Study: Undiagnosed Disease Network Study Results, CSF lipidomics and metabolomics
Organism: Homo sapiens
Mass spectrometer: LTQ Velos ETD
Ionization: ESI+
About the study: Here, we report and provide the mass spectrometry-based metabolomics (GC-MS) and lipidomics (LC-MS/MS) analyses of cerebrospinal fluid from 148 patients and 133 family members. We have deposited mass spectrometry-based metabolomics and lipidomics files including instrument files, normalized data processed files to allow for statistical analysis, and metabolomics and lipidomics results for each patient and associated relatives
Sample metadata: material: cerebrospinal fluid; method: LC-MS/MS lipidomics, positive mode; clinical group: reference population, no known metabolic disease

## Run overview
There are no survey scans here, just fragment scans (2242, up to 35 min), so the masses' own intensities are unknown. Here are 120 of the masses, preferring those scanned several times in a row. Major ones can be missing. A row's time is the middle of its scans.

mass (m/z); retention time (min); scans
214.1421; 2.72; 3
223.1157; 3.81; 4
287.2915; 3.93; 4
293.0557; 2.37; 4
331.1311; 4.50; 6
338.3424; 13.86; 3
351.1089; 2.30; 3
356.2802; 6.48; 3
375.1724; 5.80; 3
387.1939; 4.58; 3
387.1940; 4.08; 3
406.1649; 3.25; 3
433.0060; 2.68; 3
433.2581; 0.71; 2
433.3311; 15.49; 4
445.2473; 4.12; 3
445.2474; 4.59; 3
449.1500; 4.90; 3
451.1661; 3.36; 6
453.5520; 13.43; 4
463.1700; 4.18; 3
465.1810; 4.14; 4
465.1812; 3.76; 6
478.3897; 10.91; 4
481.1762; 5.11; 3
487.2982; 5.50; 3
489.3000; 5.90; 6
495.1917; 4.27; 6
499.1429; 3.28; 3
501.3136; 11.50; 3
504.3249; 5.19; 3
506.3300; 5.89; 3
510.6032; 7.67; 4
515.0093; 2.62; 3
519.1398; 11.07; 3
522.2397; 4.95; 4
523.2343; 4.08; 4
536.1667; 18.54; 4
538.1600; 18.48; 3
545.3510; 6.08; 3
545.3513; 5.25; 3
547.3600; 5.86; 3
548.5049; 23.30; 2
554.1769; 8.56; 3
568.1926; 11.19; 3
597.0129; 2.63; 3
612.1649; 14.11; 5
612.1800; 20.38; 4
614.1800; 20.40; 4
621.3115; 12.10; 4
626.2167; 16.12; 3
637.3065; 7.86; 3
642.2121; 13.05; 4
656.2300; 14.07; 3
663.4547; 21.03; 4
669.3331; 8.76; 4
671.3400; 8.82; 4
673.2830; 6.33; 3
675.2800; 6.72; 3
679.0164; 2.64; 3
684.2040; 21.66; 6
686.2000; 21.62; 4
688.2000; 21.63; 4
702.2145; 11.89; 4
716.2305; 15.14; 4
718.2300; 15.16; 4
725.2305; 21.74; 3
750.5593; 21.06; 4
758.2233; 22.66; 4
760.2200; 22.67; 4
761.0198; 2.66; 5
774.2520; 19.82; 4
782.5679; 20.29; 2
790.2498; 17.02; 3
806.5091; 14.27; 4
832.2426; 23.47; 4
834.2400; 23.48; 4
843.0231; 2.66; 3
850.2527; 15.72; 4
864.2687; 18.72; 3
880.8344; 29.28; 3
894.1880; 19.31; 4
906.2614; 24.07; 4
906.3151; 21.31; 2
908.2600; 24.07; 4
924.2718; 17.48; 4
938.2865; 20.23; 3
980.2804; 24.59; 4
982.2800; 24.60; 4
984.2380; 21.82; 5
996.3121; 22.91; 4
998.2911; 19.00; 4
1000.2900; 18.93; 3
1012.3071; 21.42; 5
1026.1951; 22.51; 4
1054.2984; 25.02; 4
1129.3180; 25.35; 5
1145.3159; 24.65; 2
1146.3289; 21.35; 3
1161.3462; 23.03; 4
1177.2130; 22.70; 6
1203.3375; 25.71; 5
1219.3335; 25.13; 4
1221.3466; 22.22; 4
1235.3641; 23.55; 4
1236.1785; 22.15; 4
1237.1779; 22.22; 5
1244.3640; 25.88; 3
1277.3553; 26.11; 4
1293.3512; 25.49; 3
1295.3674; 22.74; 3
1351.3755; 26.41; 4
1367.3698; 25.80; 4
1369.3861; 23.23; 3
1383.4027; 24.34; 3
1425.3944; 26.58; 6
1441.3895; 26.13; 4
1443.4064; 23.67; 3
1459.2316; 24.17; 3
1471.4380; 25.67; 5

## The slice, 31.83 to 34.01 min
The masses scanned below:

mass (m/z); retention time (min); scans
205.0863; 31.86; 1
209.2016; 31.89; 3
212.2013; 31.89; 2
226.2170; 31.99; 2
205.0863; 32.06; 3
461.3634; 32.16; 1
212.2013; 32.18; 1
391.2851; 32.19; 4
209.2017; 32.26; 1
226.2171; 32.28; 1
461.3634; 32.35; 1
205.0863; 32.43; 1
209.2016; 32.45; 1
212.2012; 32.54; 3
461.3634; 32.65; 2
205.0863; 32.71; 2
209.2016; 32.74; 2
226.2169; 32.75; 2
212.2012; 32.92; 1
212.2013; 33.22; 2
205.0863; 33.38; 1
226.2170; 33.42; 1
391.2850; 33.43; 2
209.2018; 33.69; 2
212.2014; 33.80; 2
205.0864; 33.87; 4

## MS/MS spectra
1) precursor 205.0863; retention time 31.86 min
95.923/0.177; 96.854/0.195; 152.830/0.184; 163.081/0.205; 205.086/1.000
Best ion formula, uncertain: C12H13O3+. This scan alone may not settle the call.

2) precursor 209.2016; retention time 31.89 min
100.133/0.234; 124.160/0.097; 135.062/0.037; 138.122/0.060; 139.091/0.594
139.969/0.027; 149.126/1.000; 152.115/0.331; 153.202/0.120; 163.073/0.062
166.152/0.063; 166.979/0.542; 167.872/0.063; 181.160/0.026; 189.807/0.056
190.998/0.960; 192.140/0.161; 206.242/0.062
Best ion formula, uncertain: C13H25N2+. This scan alone may not settle the call. Much of the strong signal is not assigned to this ion.

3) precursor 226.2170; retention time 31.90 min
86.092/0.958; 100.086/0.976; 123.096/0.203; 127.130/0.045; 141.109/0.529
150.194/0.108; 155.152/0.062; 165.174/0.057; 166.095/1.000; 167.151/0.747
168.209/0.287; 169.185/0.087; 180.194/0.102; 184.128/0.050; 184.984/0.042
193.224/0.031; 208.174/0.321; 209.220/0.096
Best ion formula, uncertain: C14H28NO+. This scan alone may not settle the call. Much of the strong signal is not assigned to this ion.

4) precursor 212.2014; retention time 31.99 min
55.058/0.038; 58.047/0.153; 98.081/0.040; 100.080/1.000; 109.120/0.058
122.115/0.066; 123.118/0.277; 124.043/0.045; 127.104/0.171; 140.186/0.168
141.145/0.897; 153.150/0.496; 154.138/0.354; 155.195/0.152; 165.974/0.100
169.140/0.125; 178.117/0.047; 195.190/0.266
Best ion formula, uncertain: C13H26NO+. Much of the strong signal is not assigned to this ion.

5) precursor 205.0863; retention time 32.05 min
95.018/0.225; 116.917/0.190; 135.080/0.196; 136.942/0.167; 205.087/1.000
Best ion formula, uncertain: C12H13O3+. This scan alone may not settle the call.

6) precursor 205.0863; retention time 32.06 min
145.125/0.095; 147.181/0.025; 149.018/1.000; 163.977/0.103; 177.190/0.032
Best ion formula, uncertain: C12H13O3+. Much of the strong signal is not assigned to this ion.

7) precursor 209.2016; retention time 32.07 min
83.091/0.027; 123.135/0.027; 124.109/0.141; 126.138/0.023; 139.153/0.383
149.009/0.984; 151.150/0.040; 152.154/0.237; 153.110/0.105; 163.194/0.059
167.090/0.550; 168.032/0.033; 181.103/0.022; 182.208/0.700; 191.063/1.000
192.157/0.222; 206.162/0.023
Best ion formula, uncertain: C13H25N2+. This scan alone may not settle the call. Much of the strong signal is not assigned to this ion.

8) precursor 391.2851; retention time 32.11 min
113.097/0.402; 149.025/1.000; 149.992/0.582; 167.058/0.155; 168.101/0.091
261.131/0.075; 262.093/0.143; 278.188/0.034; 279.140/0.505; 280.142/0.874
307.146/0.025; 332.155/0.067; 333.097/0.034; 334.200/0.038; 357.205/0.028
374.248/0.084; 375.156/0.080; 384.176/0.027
Best ion formula, uncertain: C24H39O4+. Much of the strong signal is not assigned to this ion.

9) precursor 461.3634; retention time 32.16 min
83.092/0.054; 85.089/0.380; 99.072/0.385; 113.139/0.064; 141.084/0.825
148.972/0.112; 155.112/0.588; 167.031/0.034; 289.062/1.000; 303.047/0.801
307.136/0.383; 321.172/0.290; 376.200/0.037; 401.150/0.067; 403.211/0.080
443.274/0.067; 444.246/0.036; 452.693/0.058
Best ion formula, uncertain: C29H49O4+. This ion alone may not settle the call. Much of the strong signal is not assigned to this ion.

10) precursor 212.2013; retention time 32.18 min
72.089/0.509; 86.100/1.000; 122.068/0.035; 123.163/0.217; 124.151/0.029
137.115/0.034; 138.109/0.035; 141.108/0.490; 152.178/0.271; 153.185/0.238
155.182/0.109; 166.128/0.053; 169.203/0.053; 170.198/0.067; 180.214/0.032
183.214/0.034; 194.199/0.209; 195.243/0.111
Best ion formula, uncertain: C13H26NO+. Much of the strong signal is not assigned to this ion.

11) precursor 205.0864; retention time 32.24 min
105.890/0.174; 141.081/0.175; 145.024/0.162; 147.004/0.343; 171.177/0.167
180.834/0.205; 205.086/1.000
Best ion formula, uncertain: C12H13O3+. This scan alone may not settle the call.

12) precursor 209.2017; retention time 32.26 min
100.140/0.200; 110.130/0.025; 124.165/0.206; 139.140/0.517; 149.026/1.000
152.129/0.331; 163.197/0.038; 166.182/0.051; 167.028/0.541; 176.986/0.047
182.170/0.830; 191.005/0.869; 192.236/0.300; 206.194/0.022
Best ion formula, uncertain: C13H25N2+. This scan alone may not settle the call. Much of the strong signal is not assigned to this ion.

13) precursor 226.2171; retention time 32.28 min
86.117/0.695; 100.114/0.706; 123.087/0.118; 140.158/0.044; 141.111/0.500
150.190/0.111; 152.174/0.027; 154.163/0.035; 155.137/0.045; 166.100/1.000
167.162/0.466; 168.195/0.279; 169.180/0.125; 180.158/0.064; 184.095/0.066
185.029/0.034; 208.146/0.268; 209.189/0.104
Best ion formula, uncertain: C14H28NO+. This scan alone may not settle the call. Much of the strong signal is not assigned to this ion.

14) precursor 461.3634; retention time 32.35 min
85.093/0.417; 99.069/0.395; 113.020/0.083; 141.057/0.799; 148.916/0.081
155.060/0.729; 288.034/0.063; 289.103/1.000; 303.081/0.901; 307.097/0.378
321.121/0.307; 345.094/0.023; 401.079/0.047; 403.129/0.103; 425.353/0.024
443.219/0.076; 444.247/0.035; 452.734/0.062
Best ion formula, uncertain: C29H49O4+. This scan alone may not settle the call. Much of the strong signal is not assigned to this ion.

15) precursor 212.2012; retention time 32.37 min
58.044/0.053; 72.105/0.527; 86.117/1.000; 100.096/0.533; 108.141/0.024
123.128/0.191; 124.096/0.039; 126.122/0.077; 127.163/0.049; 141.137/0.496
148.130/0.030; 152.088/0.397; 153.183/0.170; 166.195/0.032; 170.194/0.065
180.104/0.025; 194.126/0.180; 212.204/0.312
Best ion formula, uncertain: C13H26NO+. Much of the strong signal is not assigned to this ion.

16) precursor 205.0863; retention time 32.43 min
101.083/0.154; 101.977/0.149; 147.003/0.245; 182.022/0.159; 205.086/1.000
Best ion formula, uncertain: C12H13O3+. This scan alone may not settle the call.

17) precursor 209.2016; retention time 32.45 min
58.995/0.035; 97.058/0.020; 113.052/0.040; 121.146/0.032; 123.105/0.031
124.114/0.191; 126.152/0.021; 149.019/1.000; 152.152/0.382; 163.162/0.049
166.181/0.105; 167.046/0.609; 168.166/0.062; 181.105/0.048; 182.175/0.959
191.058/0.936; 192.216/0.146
Best ion formula, uncertain: C13H25N2+. This scan alone may not settle the call. Much of the strong signal is not assigned to this ion.

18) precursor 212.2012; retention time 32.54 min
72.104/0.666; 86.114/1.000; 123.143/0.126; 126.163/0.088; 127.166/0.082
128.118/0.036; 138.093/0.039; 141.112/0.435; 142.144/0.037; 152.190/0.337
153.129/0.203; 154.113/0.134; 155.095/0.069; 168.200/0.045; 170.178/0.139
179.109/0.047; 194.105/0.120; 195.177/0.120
Best ion formula, uncertain: C13H26NO+. Much of the strong signal is not assigned to this ion.

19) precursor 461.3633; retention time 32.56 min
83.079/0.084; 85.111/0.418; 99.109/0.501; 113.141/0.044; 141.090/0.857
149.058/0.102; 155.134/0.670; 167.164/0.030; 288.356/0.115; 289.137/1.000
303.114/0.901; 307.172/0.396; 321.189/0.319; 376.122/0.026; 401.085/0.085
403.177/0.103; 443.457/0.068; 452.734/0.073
Best ion formula, uncertain: C29H49O4+. This scan alone may not settle the call. Much of the strong signal is not assigned to this ion.

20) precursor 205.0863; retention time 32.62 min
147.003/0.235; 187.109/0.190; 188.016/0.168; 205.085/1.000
The ion is C12H13O3+. This scan alone may not settle the call.

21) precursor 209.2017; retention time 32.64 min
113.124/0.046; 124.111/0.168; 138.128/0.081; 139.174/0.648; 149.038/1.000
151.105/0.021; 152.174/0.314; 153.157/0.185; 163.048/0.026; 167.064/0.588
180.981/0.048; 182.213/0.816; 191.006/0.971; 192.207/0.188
Reads as siloxane background ion. This scan alone may not settle the call.

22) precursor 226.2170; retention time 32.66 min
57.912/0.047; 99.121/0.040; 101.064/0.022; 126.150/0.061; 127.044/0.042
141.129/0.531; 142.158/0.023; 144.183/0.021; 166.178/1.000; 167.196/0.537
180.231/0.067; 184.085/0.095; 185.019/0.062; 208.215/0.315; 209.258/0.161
Best ion formula, uncertain: C14H28NO+. This scan alone may not settle the call. Much of the strong signal is not assigned to this ion.

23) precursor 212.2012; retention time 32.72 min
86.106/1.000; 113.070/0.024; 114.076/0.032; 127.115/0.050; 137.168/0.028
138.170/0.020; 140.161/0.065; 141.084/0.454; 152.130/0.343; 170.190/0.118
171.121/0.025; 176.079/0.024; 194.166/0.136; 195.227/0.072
Best ion formula, uncertain: C13H26NO+. This scan alone may not settle the call. Much of the strong signal is not assigned to this ion.

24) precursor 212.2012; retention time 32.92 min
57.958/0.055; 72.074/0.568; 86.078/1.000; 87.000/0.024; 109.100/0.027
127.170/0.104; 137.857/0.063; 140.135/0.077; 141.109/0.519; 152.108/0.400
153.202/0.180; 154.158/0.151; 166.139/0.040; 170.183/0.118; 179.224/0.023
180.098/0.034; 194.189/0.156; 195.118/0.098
Best ion formula, uncertain: C13H26NO+. Much of the strong signal is not assigned to this ion.

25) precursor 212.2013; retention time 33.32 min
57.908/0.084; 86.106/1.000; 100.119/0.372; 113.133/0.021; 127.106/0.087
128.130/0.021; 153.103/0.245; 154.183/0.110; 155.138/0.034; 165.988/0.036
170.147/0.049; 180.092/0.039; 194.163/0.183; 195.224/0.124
Best ion formula, uncertain: C13H26NO+. Much of the strong signal is not assigned to this ion.

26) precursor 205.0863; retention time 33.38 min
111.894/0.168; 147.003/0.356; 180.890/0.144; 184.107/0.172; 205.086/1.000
Best ion formula, uncertain: C12H13O3+.

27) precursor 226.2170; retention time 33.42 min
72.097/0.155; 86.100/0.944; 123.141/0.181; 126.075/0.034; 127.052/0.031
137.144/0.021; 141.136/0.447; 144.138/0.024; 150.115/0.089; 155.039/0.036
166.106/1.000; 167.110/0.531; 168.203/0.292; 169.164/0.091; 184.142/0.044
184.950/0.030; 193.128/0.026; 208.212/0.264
Best ion formula, uncertain: C14H28NO+. This scan alone may not settle the call. Much of the strong signal is not assigned to this ion.

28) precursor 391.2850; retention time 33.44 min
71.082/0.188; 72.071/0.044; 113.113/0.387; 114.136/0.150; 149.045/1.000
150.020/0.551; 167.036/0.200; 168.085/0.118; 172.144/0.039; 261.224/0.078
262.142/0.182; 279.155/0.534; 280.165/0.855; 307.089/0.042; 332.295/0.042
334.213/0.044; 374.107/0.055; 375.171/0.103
Best ion formula, uncertain: C24H39O4+. Much of the strong signal is not assigned to this ion.

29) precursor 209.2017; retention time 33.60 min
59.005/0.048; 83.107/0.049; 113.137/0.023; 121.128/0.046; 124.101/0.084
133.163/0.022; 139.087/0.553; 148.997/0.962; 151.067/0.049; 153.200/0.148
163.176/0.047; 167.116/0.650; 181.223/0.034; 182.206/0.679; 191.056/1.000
Best ion formula, uncertain: C13H25N2+. This scan alone may not settle the call. Much of the strong signal is not assigned to this ion.

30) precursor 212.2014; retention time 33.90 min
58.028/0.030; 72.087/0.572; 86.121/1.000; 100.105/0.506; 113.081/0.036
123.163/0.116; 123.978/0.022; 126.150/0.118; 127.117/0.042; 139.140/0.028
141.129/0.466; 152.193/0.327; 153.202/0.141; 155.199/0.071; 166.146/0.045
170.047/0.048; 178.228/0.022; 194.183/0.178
The ion is C13H26NO+. This scan alone may not settle the call. Much of the strong signal is not assigned to this ion.

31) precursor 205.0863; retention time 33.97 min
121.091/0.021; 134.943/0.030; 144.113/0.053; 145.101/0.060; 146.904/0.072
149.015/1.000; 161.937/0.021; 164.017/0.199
Best ion formula, uncertain: C12H13O3+. Much of the strong signal is not assigned to this ion.

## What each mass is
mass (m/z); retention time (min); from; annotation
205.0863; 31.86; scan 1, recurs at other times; tentatively C12H13O3+ (perhaps background, or a peak's tail)
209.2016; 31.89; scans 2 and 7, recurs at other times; tentatively C13H25N2+ (the spectrum may be mixed) (perhaps background, or a peak's tail)
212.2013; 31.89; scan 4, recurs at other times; tentatively C13H26NO+ (the spectrum may be mixed) (perhaps background, or a peak's tail)
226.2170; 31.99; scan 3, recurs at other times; tentatively C14H28NO+ (the spectrum may be mixed) (perhaps background, or a peak's tail)
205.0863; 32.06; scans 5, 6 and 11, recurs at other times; tentatively C12H13O3+ (perhaps background, or a peak's tail)
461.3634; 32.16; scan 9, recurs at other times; tentatively C29H49O4+ (the spectrum may be mixed) (perhaps background, or a peak's tail)
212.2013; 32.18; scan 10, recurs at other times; tentatively C13H26NO+ (the spectrum may be mixed) (perhaps background, or a peak's tail)
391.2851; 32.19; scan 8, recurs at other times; tentatively C24H39O4+ (the spectrum may be mixed) (perhaps background, or a peak's tail)
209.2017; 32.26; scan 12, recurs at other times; tentatively C13H25N2+ (the spectrum may be mixed) (perhaps background, or a peak's tail)
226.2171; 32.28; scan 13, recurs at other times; tentatively C14H28NO+ (the spectrum may be mixed) (perhaps background, or a peak's tail)
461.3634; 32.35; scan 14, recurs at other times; tentatively C29H49O4+ (the spectrum may be mixed) (perhaps background, or a peak's tail)
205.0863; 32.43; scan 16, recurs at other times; tentatively C12H13O3+ (perhaps background, or a peak's tail)
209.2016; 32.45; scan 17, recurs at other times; tentatively C13H25N2+ (the spectrum may be mixed) (perhaps background, or a peak's tail)
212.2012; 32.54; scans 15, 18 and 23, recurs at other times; tentatively C13H26NO+ (the spectrum may be mixed) (perhaps background, or a peak's tail)
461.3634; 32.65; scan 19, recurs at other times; tentatively C29H49O4+ (the spectrum may be mixed) (perhaps background, or a peak's tail)
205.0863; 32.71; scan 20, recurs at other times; probably C12H13O3+ (perhaps background, or a peak's tail)
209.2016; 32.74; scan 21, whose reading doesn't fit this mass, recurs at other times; unknown (perhaps background, or a peak's tail)
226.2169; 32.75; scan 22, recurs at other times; tentatively C14H28NO+ (the spectrum may be mixed) (perhaps background, or a peak's tail)
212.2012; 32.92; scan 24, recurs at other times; tentatively C13H26NO+ (the spectrum may be mixed) (perhaps background, or a peak's tail)
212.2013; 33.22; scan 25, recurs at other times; tentatively C13H26NO+ (the spectrum may be mixed) (perhaps background, or a peak's tail)
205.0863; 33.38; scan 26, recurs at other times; tentatively C12H13O3+ (perhaps background, or a peak's tail)
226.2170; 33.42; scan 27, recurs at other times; tentatively C14H28NO+ (the spectrum may be mixed) (perhaps background, or a peak's tail)
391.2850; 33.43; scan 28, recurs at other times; tentatively C24H39O4+ (the spectrum may be mixed) (perhaps background, or a peak's tail)
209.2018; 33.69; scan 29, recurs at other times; tentatively C13H25N2+ (the spectrum may be mixed) (perhaps background, or a peak's tail)
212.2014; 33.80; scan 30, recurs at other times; probably C13H26NO+ (the spectrum may be mixed) (perhaps background, or a peak's tail)
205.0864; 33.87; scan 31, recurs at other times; tentatively C12H13O3+ (the spectrum may be mixed) (perhaps background, or a peak's tail)